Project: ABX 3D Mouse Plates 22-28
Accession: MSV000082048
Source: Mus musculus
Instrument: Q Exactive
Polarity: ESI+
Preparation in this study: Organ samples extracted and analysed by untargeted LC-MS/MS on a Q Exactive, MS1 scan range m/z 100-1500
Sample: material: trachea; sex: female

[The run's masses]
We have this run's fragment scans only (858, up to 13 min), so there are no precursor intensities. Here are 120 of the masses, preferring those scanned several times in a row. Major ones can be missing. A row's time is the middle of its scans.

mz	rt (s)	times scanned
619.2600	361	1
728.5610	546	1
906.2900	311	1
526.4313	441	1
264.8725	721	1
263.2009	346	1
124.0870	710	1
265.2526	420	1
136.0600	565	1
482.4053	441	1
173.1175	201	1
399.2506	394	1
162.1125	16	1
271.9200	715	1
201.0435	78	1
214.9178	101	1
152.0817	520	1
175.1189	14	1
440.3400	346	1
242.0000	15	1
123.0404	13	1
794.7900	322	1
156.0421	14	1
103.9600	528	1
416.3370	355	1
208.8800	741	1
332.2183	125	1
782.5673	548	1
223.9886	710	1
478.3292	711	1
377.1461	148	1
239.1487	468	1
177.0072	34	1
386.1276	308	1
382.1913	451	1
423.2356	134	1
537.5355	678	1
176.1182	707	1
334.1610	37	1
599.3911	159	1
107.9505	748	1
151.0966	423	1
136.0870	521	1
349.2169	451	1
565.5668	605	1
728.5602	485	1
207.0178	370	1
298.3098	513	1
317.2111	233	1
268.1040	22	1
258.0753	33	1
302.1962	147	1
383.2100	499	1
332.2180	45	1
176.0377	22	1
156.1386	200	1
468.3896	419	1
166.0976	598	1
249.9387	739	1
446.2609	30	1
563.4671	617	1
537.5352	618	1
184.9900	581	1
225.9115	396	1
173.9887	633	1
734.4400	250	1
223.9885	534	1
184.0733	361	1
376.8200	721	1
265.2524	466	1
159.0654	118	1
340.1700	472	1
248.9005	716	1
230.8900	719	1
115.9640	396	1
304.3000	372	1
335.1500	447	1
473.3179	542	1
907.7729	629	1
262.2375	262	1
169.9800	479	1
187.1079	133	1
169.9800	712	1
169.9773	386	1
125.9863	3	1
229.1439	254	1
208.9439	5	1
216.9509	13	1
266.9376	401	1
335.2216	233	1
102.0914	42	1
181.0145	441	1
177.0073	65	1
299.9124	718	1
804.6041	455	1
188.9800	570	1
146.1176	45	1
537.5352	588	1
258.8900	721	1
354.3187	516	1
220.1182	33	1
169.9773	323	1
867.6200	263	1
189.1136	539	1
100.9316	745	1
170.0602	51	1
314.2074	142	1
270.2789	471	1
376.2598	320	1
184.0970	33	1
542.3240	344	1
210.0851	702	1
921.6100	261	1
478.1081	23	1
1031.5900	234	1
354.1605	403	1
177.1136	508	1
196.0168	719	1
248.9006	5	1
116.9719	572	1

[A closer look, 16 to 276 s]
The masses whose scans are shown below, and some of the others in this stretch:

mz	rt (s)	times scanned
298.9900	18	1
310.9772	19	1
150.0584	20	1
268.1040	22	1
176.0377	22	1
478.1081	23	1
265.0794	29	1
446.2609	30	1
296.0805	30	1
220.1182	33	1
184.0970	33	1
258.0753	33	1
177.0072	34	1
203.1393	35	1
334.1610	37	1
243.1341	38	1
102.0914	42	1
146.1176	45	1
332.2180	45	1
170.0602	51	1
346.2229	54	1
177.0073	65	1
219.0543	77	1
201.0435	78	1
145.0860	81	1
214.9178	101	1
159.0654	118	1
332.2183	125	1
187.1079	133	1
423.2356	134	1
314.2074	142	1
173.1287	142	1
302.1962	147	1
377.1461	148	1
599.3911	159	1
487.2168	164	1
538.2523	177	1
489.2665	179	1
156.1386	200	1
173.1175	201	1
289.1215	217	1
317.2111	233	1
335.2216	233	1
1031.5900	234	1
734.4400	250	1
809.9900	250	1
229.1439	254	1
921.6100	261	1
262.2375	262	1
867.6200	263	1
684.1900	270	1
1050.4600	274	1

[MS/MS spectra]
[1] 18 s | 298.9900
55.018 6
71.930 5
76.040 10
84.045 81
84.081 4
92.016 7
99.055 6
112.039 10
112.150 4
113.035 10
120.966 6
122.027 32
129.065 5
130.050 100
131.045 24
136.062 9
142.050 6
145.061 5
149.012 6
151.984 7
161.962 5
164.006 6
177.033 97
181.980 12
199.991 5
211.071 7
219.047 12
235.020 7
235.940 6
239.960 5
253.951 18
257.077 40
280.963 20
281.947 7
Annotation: Low-mass fragments fit 113.035 C4H5N2O2+, 84.045 C4H6NO+, 76.040 C2H6NO2+, 55.018 C3H3O+. Commonly read as 84.045 (glutamate or glutamine fragment), though other structures fit. Formula: undetermined. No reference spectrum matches.

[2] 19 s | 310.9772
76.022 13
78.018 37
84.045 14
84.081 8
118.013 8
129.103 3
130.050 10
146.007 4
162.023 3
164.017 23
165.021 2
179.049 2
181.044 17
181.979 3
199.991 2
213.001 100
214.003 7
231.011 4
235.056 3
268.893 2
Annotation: Mass differences fit H3PO4 to 213.001. Low-mass fragments fit 84.081 C5H10N+, 84.045 C4H6NO+. Formula: undetermined. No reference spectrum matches.

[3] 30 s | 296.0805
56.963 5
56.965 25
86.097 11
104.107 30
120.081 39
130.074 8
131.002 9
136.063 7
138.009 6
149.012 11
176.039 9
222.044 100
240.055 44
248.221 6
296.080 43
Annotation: Low-mass fragments fit 120.081 C8H10N+, 104.107 C5H14NO+, 86.097 C5H12N+. Commonly read as 120.081 (phenylalanine immonium), 104.107 (choline), though other structures fit. Formula: undetermined. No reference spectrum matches.

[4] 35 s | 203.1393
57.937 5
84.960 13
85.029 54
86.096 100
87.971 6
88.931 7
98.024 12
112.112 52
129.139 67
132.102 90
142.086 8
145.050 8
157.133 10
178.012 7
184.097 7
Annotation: Composition C9H19N2O3+; not identified further. Class: Carboxylic acids and derivatives.
Peaks:
  85.029: C4H5O2+
  86.096: C5H12N+
  98.024: C4H4NO2+
  112.112: C7H14N+ (loss of C2H5NO3)
  129.139: C7H17N2+ (loss of C2H2O3)
  132.102: C6H14NO2+ (loss of C3H5NO)
  142.086: C7H12NO2+ (loss of C2H7NO)
  157.133: C8H17N2O+ (loss of CH2O2)
Structure candidates for C9H18N2O3 [M+H]+, most likely first:
  0.21 Ala-Leu, CC(C)CC(NC(=O)C(C)N)C(=O)O
  0.04 Ala-Ile, CCC(C)C(NC(=O)C(C)N)C(=O)O
  0.75 not listed

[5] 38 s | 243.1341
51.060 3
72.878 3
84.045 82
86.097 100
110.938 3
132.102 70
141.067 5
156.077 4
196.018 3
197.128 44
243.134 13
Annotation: Composition C11H19N2O4+; not identified further.
Peaks:
  84.045: C4H6NO+
  86.097: C5H12N+
  132.102: C6H14NO2+
  141.067: C6H9N2O2+
  197.128: C10H17N2O2+ (loss of CH2O2)
  243.134: C11H19N2O4+ precursor

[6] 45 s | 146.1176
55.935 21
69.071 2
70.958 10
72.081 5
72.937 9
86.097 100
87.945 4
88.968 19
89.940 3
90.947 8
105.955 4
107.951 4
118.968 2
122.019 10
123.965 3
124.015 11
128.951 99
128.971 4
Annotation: Composition C7H16NO2+; not identified further. Much of the strong signal is not assigned to this ion.

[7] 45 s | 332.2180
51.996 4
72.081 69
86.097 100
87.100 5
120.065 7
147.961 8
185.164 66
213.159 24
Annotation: Ion C15H30N3O5+, likely [M+H]+ of C15H29N3O5; structure open.
Peaks:
  72.081: C4H10N+
  86.097: C5H12N+
  120.065: C4H10NO3+
  185.164: C10H21N2O+
  213.159: C11H21N2O2+
Structure candidates for C15H29N3O5 [M+H]+, most likely first:
  0.09 Leu-Val-Thr, CC(C)CC(N)C(=O)NC(C(=O)NC(C(=O)O)C(C)O)C(C)C
  0.03 Ile-Val-Thr, CCC(C)C(N)C(=O)NC(C(=O)NC(C(=O)O)C(C)O)C(C)C
  0.88 not listed

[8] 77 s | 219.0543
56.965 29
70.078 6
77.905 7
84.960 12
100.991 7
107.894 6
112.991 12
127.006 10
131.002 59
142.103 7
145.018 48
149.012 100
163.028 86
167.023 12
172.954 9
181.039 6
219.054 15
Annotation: Likely calcium adduct ion: CaC7H15O5+.

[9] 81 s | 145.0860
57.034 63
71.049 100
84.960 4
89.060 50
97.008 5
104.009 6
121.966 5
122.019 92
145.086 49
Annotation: Composition C7H13O3+; not identified further.
Peaks:
  57.034: C3H5O+ (loss of C4H8O2)
  71.049: C4H7O+ (loss of C3H6O2)
  89.060: C4H9O2+ (loss of C3H4O)
  145.086: C7H13O3+ precursor
Structure candidates for C7H14O4 [M+H-H2O]+, most likely first:
  0.46 1-butyrylglycerol, CCCC(=O)OCC(O)CO
  0.04 3,3-dihydroxypropyl butanoate, CCCC(=O)OCCC(O)O
  0.03 2,3-dihydroxypropyl 2-methylpropanoate, CC(C)C(=O)OCC(O)CO
  0.47 not listed

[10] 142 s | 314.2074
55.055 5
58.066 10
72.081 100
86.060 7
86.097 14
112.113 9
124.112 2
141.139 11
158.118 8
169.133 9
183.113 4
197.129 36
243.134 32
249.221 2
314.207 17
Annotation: Composition C15H28N3O4+; not identified further.
Peaks:
  55.055: C4H7+
  58.066: C3H8N+
  72.081: C4H10N+
  86.060: C4H8NO+
  86.097: C5H12N+
  112.113: C7H14N+
  141.139: C8H17N2+
  158.118: C8H16NO2+
  169.133: C9H17N2O+
  183.113: C9H15N2O2+
  197.129: C10H17N2O2+
  243.134: C11H19N2O4+ (loss of C4H9N)
  314.207: C15H28N3O4+ precursor

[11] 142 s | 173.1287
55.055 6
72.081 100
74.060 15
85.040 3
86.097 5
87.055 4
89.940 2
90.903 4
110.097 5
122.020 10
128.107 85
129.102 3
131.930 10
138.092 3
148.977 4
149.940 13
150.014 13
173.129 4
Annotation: Tentative composition C8H17N2O2+. Class: Carboxylic acids and derivatives.
Peaks:
  55.055: C4H7+
  72.081: C4H10N+
  74.060: C3H8NO+ (loss of C5H9NO)
  86.097: C5H12N+ (loss of C3H5NO2)
  110.097: C7H12N+ (loss of CH5NO2)
  128.107: C7H14NO+ (loss of CH3NO)
  173.129: C8H17N2O2+ precursor

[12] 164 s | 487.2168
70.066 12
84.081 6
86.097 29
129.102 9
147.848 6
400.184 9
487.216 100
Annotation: Ion C22H32N4NaO7+, likely [M+Na]+ of C22H32N4O7; structure open. Class: Polypeptides. This ion alone may not settle the call.
Peaks:
  70.066: C4H8N+
  84.081: C5H10N+
  86.097: C5H12N+
  129.102: C6H13N2O+
  400.184: C19H27N3NaO5+ (loss of C3H5NO2)
  487.216: C22H32N4NaO7+ precursor

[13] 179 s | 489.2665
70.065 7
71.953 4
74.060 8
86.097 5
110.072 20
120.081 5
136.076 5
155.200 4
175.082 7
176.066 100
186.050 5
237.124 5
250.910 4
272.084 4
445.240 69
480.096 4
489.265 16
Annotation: Tentative composition C20H37N6O8+. This ion alone may not settle the call.
Peaks:
  70.065: C4H8N+
  74.060: C3H8NO+
  86.097: C5H12N+
  110.072: C5H8N3+
  120.081: C8H10N+
  136.076: C8H10NO+
  175.082: C5H11N4O3+
  176.066: C5H10N3O4+
  186.050: C6H8N3O4+
  237.124: C12H17N2O3+
  272.084: C5H14N5O8+
  445.240: C18H33N6O7+ (loss of C2H4O)
  489.265: C20H37N6O8+ precursor

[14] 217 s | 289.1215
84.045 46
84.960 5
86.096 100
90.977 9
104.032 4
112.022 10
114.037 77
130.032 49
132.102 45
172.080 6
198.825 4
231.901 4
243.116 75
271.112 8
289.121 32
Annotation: Ion C12H21N2O4S+, likely [M+H]+ of C12H20N2O4S; structure open. Class: Carboxylic acids and derivatives.
Peaks:
  84.045: C4H6NO+
  86.096: C5H12N+
  112.022: C5H6NS+
  114.037: C5H8NS+
  130.032: C5H8NOS+
  132.102: C6H14NO2+
  243.116: C11H19N2O2S+ (loss of CH2O2)
  271.112: C12H19N2O3S+ (loss of H2O)
  289.121: C12H21N2O4S+ precursor

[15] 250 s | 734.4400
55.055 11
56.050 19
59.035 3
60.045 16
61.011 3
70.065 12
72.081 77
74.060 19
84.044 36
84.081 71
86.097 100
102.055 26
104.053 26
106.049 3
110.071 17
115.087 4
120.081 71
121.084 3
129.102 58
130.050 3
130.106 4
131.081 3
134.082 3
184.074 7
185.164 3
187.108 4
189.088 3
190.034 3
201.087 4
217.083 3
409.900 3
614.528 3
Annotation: Low-mass fragments fit 129.102 C6H13N2O+, 120.081 C8H10N+, 110.071 C5H8N3+, 102.055 C4H8NO2+, 86.097 C5H12N+, 84.081 C5H10N+, 84.044 C4H6NO+, 74.060 C3H8NO+, 72.081 C4H10N+, 70.065 C4H8N+, 60.045 C2H6NO+, 56.050 C3H6N+, 55.055 C4H7+. Commonly read as 120.081 (phenylalanine immonium), 110.071 (histidine immonium), 84.081 (lysine or pipecolate immonium), though other structures fit. Formula: undetermined. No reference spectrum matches.

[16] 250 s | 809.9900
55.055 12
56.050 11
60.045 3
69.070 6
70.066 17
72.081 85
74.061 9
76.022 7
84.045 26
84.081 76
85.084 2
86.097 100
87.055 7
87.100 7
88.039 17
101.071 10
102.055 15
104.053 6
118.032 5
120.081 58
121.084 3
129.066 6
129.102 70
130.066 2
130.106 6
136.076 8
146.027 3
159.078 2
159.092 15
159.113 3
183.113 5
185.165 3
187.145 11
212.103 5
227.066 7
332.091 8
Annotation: Low-mass fragments fit 159.092 C10H11N2+, 136.076 C8H10NO+, 129.102 C6H13N2O+, 129.066 C5H9N2O2+, 120.081 C8H10N+, 102.055 C4H8NO2+, 101.071 C4H9N2O+, 88.039 C3H6NO2+, 87.055 C3H7N2O+, 86.097 C5H12N+, 84.081 C5H10N+, 84.045 C4H6NO+, 74.061 C3H8NO+, 72.081 C4H10N+, 70.066 C4H8N+, 69.070 C5H9+, 56.050 C3H6N+, 55.055 C4H7+. Commonly read as 120.081 (phenylalanine immonium), 86.097 (leucine or isoleucine immonium), 84.081 (lysine or pipecolate immonium), though other structures fit. Formula: undetermined. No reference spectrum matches.

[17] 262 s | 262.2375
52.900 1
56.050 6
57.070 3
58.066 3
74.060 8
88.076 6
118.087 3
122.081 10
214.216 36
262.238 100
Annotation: Composition C14H32NO3+; not identified further.
Peaks:
  56.050: C3H6N+
  57.070: C4H9+
  58.066: C3H8N+
  74.060: C3H8NO+
  88.076: C4H10NO+
  118.087: C5H12NO2+
  122.081: C4H12NO3+
  214.216: C13H28NO+ (loss of CH4O2)
  262.238: C14H32NO3+ precursor

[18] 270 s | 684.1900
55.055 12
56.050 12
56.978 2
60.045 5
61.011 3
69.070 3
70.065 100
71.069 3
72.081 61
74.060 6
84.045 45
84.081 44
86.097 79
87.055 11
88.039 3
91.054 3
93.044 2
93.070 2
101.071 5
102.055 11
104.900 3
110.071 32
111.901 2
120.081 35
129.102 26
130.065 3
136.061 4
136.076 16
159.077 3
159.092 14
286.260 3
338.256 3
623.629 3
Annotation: Low-mass fragments fit 159.092 C10H11N2+, 136.076 C8H10NO+, 129.102 C6H13N2O+, 120.081 C8H10N+, 110.071 C5H8N3+, 102.055 C4H8NO2+, 87.055 C3H7N2O+, 86.097 C5H12N+, 84.081 C5H10N+, 84.045 C4H6NO+, 74.060 C3H8NO+, 72.081 C4H10N+, 70.065 C4H8N+, 60.045 C2H6NO+, 56.050 C3H6N+, 55.055 C4H7+. Commonly read as 136.076 (tyrosine immonium), 120.081 (phenylalanine immonium), 110.071 (histidine immonium), though other structures fit. Formula: undetermined. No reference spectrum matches.

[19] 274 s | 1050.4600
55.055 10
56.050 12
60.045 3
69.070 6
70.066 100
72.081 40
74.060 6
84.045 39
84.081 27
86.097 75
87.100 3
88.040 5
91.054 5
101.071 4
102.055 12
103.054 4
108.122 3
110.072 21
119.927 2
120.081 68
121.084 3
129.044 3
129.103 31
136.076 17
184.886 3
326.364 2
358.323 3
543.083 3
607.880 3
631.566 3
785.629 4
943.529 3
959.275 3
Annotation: Low-mass fragments fit 136.076 C8H10NO+, 129.103 C6H13N2O+, 120.081 C8H10N+, 110.072 C5H8N3+, 102.055 C4H8NO2+, 91.054 C7H7+, 86.097 C5H12N+, 84.081 C5H10N+, 84.045 C4H6NO+, 74.060 C3H8NO+, 72.081 C4H10N+, 70.066 C4H8N+, 69.070 C5H9+, 56.050 C3H6N+, 55.055 C4H7+. Commonly read as 136.076 (tyrosine immonium), 120.081 (phenylalanine immonium), 110.072 (histidine immonium), though other structures fit. Formula: undetermined. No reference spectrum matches.

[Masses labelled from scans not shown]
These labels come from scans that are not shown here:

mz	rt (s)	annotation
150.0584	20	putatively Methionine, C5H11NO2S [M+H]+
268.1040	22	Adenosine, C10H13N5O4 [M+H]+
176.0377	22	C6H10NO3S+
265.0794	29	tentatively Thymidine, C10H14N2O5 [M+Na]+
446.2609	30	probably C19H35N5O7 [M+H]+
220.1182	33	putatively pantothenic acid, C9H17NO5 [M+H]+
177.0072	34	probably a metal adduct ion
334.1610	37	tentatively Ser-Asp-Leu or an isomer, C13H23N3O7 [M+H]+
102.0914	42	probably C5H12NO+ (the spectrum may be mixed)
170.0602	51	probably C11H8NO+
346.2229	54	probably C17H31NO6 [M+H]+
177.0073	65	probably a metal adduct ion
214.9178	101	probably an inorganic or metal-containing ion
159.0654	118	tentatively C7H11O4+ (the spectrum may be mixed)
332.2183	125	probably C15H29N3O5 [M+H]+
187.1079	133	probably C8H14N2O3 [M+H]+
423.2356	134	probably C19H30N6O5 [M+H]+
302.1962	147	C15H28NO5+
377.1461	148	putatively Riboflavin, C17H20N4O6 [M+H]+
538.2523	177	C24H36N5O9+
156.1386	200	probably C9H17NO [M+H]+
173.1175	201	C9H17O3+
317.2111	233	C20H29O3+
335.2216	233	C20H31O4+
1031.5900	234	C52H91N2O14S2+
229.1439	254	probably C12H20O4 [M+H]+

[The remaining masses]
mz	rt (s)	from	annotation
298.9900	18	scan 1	not assigned
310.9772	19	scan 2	not assigned
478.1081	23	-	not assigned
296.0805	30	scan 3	not assigned
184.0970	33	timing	probably [M+H-2H2O]+ of the molecule that gives 220.1182 (putatively pantothenic acid)
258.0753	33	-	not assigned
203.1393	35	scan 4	C9H19N2O3+
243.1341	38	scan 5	C11H19N2O4+
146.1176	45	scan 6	probably C7H16NO2+ (the spectrum may be mixed)
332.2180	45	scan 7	probably C15H29N3O5 [M+H]+
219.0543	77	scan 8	probably a calcium adduct ion
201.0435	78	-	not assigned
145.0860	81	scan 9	C7H13O3+
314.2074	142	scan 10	C15H28N3O4+
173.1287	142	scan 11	tentatively C8H17N2O2+
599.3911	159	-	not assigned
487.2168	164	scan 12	probably C22H32N4O7 [M+Na]+
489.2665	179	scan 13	tentatively C20H37N6O8+
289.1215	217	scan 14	probably C12H20N2O4S [M+H]+
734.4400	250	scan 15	not assigned
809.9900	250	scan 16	not assigned
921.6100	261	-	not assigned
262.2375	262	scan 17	C14H32NO3+
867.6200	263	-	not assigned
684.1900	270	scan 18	not assigned
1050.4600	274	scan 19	not assigned

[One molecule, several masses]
- At 33 s, 2 masses probably come from one molecule, putatively pantothenic acid (C9H17NO5): 220.1182 [M+H]+ and 184.0970 [M+H-2H2O]+.